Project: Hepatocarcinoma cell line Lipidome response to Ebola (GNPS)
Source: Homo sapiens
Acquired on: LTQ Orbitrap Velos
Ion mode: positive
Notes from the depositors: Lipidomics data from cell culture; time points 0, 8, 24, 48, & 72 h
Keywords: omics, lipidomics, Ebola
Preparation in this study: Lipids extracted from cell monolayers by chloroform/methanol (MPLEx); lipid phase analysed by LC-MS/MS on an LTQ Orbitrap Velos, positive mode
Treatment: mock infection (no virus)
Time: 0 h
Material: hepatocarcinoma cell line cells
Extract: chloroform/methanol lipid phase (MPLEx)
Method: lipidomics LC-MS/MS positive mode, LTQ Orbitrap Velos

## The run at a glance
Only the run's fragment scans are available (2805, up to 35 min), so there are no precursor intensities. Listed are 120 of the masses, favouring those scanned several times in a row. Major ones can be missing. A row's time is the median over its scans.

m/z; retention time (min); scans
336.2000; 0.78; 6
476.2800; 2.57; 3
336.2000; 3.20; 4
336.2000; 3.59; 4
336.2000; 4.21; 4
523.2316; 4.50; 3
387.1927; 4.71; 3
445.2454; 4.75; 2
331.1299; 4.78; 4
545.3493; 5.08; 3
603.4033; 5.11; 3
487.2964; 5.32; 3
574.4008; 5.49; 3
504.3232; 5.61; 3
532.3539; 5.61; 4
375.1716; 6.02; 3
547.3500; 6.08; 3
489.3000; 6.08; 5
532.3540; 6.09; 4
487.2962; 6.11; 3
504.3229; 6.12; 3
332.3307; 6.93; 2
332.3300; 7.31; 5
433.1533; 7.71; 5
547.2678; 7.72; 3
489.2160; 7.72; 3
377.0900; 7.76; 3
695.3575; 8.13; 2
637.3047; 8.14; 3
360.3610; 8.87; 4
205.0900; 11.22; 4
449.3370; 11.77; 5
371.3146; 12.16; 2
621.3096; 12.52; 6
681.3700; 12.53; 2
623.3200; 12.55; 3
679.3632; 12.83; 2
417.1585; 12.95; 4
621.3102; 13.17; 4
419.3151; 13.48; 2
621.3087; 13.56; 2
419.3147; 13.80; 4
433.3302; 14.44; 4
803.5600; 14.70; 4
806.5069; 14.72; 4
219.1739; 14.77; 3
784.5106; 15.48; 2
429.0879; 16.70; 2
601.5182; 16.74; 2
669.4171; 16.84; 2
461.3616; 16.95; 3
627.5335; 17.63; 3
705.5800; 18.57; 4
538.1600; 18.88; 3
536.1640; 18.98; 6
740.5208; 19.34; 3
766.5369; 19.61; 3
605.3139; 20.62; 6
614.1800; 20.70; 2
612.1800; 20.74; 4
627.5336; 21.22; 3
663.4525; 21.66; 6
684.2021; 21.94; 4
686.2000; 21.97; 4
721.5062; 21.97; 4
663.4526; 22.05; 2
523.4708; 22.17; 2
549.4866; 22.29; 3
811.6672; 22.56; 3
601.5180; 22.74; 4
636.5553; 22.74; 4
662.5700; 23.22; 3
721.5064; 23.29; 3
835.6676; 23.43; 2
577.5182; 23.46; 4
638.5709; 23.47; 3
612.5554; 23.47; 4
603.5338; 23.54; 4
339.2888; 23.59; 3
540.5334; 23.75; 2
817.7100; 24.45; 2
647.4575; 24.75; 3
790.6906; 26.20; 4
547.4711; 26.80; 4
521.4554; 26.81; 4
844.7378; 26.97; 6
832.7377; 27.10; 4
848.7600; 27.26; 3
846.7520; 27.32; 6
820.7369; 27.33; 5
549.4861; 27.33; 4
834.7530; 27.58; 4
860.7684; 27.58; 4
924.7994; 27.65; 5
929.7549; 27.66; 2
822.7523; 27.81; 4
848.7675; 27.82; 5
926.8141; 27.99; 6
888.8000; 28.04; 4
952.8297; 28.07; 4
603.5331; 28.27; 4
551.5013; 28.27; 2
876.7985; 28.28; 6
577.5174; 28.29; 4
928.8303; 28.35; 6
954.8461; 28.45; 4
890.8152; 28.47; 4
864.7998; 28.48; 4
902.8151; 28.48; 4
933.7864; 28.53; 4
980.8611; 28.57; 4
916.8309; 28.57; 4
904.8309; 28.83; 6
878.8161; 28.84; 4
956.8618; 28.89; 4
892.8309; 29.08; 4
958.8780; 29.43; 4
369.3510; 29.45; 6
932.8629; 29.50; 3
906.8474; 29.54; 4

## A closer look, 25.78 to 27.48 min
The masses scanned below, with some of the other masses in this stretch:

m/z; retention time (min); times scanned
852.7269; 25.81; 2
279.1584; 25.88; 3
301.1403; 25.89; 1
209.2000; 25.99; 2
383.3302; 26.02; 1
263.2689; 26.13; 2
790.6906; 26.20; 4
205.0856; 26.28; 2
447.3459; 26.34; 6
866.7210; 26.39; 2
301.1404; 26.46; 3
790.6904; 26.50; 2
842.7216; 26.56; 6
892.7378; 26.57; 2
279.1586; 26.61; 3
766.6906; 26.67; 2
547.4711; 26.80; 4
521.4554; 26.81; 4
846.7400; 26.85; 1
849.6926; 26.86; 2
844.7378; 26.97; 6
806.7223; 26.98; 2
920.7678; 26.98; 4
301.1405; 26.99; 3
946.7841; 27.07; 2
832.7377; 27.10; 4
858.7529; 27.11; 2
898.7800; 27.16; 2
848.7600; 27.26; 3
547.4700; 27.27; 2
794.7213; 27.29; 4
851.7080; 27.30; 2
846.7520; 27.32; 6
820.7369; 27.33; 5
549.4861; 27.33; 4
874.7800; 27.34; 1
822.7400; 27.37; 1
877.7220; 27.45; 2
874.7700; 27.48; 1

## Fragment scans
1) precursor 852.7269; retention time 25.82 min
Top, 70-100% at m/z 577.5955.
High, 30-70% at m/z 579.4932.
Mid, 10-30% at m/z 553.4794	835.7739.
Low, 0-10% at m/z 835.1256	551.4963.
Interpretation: Composition C51H98NO8+; not identified further. This scan alone may not settle the call.

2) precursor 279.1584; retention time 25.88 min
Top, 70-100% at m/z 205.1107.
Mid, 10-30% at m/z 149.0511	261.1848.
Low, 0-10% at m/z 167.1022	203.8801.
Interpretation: Composition C16H23O4+; not identified further. This scan alone may not settle the call. Much of the strong signal is not assigned to this ion.

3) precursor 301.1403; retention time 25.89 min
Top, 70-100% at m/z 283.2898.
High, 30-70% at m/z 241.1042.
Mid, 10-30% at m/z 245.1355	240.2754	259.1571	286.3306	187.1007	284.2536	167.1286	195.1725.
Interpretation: Ion formula probably C16H22NaO4+. This scan alone may not settle the call.

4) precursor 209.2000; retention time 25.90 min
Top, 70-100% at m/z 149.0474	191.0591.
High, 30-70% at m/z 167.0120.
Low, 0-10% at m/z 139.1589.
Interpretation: Reads as siloxane background ion. This scan alone may not settle the call. Estimated probability 0.92.

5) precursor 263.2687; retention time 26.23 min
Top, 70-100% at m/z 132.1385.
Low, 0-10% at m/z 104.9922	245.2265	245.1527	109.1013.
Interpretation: Ion formula probably C14H35N2O2+. Estimated probability 0.74.
Peak assignments:
  132.1385 C7H18NO+

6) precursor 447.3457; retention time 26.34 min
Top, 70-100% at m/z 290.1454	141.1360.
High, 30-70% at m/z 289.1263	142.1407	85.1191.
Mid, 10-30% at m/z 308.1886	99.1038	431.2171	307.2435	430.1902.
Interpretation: Ion formula probably C28H47O4+. This scan alone may not settle the call. Much of the strong signal is not assigned to this ion.

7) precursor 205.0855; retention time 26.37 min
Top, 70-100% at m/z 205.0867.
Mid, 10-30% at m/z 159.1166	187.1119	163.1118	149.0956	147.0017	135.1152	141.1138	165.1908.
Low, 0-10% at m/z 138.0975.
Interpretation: Ion formula probably C12H13O3+. This scan alone may not settle the call.

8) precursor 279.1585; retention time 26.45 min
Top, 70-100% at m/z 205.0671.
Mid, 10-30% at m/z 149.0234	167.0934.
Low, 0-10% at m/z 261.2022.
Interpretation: Ion C16H23O4+, likely [M+H]+ of C16H22O4; structure open. Much of the strong signal is not assigned to this ion.

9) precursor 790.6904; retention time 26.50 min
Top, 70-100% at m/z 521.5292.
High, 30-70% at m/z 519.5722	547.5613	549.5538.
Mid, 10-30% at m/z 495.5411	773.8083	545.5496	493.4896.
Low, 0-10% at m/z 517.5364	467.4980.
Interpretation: Ion formula probably C49H92NO6+. Estimated probability 0.76.
Peak assignments:
  521.5292 C35H69O2+

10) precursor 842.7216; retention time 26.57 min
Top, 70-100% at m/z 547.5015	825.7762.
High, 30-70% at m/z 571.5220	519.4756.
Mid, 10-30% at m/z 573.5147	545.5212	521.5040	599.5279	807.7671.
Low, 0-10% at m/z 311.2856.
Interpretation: Ion formula probably C53H96NO6+. Much of the strong signal is not assigned to this ion.

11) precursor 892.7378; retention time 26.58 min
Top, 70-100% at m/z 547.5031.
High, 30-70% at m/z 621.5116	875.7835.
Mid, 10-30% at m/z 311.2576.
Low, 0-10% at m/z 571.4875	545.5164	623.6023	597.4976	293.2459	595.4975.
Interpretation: Ion formula probably C57H98NO6+. This scan alone may not settle the call.

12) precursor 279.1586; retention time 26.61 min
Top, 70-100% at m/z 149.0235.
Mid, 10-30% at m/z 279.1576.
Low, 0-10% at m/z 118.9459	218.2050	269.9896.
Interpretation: Ion C16H23O4+, likely [M+H]+ of C16H22O4; structure open. Estimated probability 0.77.
Peak assignments:
  279.1576 C16H23O4+ (precursor)
  149.0235 C8H5O3+
Chance of each structure for C16H22O4 [M+H]+:
  Dibutyl phthalate, CCCCOC(=O)c1ccccc1C(=O)OCCCC: 0.27
  Octyl hydrogen phthalate, CCCCCCCCOC(=O)c1ccccc1C(=O)O: 0.08
  Diisobutyl phthalate, CC(C)COC(=O)c1ccccc1C(=O)OCC(C)C: 0.07
  not listed: 0.58

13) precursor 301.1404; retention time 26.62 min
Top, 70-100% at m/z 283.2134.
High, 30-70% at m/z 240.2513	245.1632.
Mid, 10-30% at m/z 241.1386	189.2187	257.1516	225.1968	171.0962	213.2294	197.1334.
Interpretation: Composition C16H22NaO4+; not identified further. This ion alone may not settle the call.

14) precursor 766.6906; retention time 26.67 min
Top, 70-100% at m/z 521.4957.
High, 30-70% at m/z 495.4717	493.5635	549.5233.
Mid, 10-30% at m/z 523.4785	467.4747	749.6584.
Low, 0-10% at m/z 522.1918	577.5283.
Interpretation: Ion formula probably C47H92NO6+. This scan alone may not settle the call.

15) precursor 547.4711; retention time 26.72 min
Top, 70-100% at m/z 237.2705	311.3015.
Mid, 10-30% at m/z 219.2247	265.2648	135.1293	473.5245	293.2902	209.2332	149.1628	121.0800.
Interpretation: Ion formula probably C35H63O4+. This scan alone may not settle the call. Much of the strong signal is not assigned to this ion.

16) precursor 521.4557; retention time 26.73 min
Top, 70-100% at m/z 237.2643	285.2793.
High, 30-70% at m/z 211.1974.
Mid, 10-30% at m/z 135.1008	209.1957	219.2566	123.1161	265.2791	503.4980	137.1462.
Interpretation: Composition C33H61O4+; not identified further. This scan alone may not settle the call.

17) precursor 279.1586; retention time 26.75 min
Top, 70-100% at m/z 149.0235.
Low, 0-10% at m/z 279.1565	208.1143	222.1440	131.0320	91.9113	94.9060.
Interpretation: Ion C16H23O4+, likely [M+H]+ of C16H22O4; structure open. Estimated probability 0.86.
Peak assignments:
  279.1565 C16H23O4+ (precursor)
  149.0235 C8H5O3+
Chance of each structure for C16H22O4 [M+H]+:
  Dibutyl phthalate, CCCCOC(=O)c1ccccc1C(=O)OCCCC: 0.29
  Diisobutyl phthalate, CC(C)COC(=O)c1ccccc1C(=O)OCC(C)C: 0.08
  Octyl hydrogen phthalate, CCCCCCCCOC(=O)c1ccccc1C(=O)O: 0.07
  2-Methyl butyl propyl phthalate, CCCOC(=O)c1ccccc1C(=O)OCC(C)CC: 0.03
  not listed: 0.53

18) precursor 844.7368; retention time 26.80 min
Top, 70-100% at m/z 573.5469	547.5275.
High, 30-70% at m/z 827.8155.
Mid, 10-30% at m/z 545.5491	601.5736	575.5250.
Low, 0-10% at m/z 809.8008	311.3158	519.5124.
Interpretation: Ion formula probably C53H98NO6+. This scan alone may not settle the call.

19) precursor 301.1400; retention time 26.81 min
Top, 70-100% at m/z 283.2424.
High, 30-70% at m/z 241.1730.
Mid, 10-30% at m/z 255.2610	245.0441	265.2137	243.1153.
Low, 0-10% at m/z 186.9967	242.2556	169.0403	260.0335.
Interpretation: Composition C16H22NaO4+; not identified further. This ion alone may not settle the call.

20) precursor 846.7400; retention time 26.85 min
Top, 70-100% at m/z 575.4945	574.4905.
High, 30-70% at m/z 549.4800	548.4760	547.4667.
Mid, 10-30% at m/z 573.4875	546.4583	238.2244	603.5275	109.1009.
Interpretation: Low-mass fragments fit 109.1009 C8H13+. No formula scored well. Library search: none.

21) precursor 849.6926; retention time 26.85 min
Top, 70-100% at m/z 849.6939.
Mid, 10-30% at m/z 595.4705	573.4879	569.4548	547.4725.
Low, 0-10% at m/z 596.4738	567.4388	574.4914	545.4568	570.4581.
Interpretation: Ion formula probably C53H94NaO6+.
Peak assignments:
  849.6939 C53H94NaO6+ (precursor)
  573.4879 C37H65O4+
  547.4725 C35H63O4+
  545.4568 C35H61O4+

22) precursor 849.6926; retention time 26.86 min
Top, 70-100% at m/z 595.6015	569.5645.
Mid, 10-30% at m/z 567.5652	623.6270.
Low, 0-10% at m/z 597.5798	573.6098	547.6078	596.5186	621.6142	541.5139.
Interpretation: Ion formula probably C53H94NaO6+.
Peak assignments:
  597.5798 C38H77O4+
  595.6015 C39H79O3+

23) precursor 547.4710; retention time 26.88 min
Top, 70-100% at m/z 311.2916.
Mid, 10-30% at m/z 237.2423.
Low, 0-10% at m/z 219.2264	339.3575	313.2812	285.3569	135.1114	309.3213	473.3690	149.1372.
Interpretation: Composition C35H63O4+; not identified further. This scan alone may not settle the call.

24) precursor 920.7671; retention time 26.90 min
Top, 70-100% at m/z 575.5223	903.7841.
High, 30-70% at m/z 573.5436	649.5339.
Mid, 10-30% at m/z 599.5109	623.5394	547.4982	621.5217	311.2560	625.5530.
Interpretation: Ion formula probably C59H102NO6+.

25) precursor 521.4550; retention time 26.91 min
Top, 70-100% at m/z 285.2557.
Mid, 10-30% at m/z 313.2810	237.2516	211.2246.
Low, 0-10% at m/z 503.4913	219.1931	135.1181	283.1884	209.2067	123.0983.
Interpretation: Ion formula probably C33H61O4+.

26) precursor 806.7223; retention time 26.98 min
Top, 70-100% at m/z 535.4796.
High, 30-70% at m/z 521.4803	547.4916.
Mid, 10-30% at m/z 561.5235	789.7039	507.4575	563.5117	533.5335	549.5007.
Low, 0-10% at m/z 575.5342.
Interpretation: Composition C50H96NO6+; not identified further.

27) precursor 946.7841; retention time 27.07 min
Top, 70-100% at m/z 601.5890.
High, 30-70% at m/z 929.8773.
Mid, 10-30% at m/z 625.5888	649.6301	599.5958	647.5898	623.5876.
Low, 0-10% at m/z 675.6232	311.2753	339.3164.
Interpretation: Composition C61H104NO6+; not identified further.

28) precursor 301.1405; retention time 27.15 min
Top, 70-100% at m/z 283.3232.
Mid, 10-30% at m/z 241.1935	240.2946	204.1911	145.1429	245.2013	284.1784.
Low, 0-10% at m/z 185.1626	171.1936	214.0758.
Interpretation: Composition C16H22NaO4+; not identified further. This ion alone may not settle the call.

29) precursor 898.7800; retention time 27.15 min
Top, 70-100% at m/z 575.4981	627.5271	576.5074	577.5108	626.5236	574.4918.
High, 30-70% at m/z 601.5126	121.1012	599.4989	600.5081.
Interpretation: Low-mass fragments fit 121.1012 C9H13+. No formula scored well. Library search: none.

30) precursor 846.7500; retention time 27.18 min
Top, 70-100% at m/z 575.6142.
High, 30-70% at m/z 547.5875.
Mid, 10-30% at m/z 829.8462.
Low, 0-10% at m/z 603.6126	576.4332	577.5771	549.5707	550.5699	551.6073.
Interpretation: Ion C53H100NO6+, likely [M+NH4]+ of C53H96O6; structure open. This scan alone may not settle the call. Estimated probability 0.93.
Peak assignments:
  575.6142 C40H79O+

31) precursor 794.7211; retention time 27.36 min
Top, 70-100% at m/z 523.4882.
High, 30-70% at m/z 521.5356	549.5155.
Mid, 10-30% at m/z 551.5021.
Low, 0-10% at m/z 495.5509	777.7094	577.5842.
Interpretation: Ion formula probably C49H96NO6+.

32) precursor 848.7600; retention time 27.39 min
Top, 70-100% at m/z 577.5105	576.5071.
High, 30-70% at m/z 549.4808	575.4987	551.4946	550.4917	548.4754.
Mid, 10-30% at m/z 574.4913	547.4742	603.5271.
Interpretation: Ion formula probably C53H100NO6+. What was isolated is the M+2 isotope of that ion.

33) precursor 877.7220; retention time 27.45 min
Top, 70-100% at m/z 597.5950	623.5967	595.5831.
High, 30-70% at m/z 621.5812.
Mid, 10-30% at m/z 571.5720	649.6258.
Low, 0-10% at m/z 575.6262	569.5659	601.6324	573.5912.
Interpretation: Ion C55H98NaO6+, likely [M+Na]+ of C55H98O6; structure open. Estimated probability 0.90. Likely class: Glycerolipids. This scan alone may not settle the call.
Peak assignments:
  649.6258 C44H82NaO+
  623.5967 C40H79O4+
  595.5831 C42H75O+
  569.5659 C40H73O+

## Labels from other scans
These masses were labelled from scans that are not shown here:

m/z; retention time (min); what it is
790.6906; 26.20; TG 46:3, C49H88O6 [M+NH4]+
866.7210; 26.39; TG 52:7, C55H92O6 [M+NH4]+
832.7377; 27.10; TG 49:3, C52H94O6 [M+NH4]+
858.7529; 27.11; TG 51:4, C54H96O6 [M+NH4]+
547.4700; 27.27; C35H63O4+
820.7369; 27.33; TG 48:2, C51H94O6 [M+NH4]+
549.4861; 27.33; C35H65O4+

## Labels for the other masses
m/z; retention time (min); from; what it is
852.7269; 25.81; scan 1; probably C51H98NO8+
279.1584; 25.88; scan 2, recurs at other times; probably C16H23O4+ (the spectrum may be mixed) (perhaps background, or a peak's tail)
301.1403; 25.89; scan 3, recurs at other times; tentatively C16H22NaO4+ (perhaps background, or a peak's tail)
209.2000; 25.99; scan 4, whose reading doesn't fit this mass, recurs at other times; unlabelled (perhaps background, or a peak's tail)
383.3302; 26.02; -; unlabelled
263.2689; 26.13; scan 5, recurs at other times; tentatively C14H35N2O2+ (perhaps background, or a peak's tail)
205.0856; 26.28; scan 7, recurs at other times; tentatively C12H13O3+ (perhaps background, or a peak's tail)
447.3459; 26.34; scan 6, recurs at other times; tentatively C28H47O4+ (the spectrum may be mixed) (perhaps background, or a peak's tail)
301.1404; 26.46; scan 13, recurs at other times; probably C16H22NaO4+ (perhaps background, or a peak's tail)
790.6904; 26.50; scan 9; tentatively C49H92NO6+
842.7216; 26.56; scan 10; tentatively C53H96NO6+ (the spectrum may be mixed)
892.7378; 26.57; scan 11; tentatively C57H98NO6+
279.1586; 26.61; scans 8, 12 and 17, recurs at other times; probably C16H22O4 [M+H]+ (the spectrum may be mixed) (perhaps background, or a peak's tail)
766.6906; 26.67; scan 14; tentatively C47H92NO6+
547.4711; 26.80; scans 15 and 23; tentatively C35H63O4+ (the spectrum may be mixed)
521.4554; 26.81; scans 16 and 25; probably C33H61O4+
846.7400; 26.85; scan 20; unlabelled
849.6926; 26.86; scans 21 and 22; tentatively C53H94NaO6+
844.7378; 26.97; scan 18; tentatively C53H98NO6+
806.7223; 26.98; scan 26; probably C50H96NO6+
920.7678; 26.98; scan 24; tentatively C59H102NO6+
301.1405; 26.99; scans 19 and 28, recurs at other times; probably C16H22NaO4+ (perhaps background, or a peak's tail)
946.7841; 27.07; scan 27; probably C61H104NO6+
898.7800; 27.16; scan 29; unlabelled
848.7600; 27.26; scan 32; perhaps an isotope peak of C53H100NO6+
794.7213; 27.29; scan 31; tentatively C49H96NO6+
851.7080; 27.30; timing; probably [M+Na]+ of the molecule that gives 846.7520 (C53H96O6)
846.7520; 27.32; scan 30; probably C53H96O6 [M+NH4]+
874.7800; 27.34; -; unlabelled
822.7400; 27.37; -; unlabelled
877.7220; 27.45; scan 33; probably C55H98O6 [M+Na]+
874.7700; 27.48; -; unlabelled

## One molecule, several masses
- At 27.32 min, 2 masses probably come from one molecule, C53H96O6: 846.7520 [M+NH4]+ and 851.7080 [M+Na]+.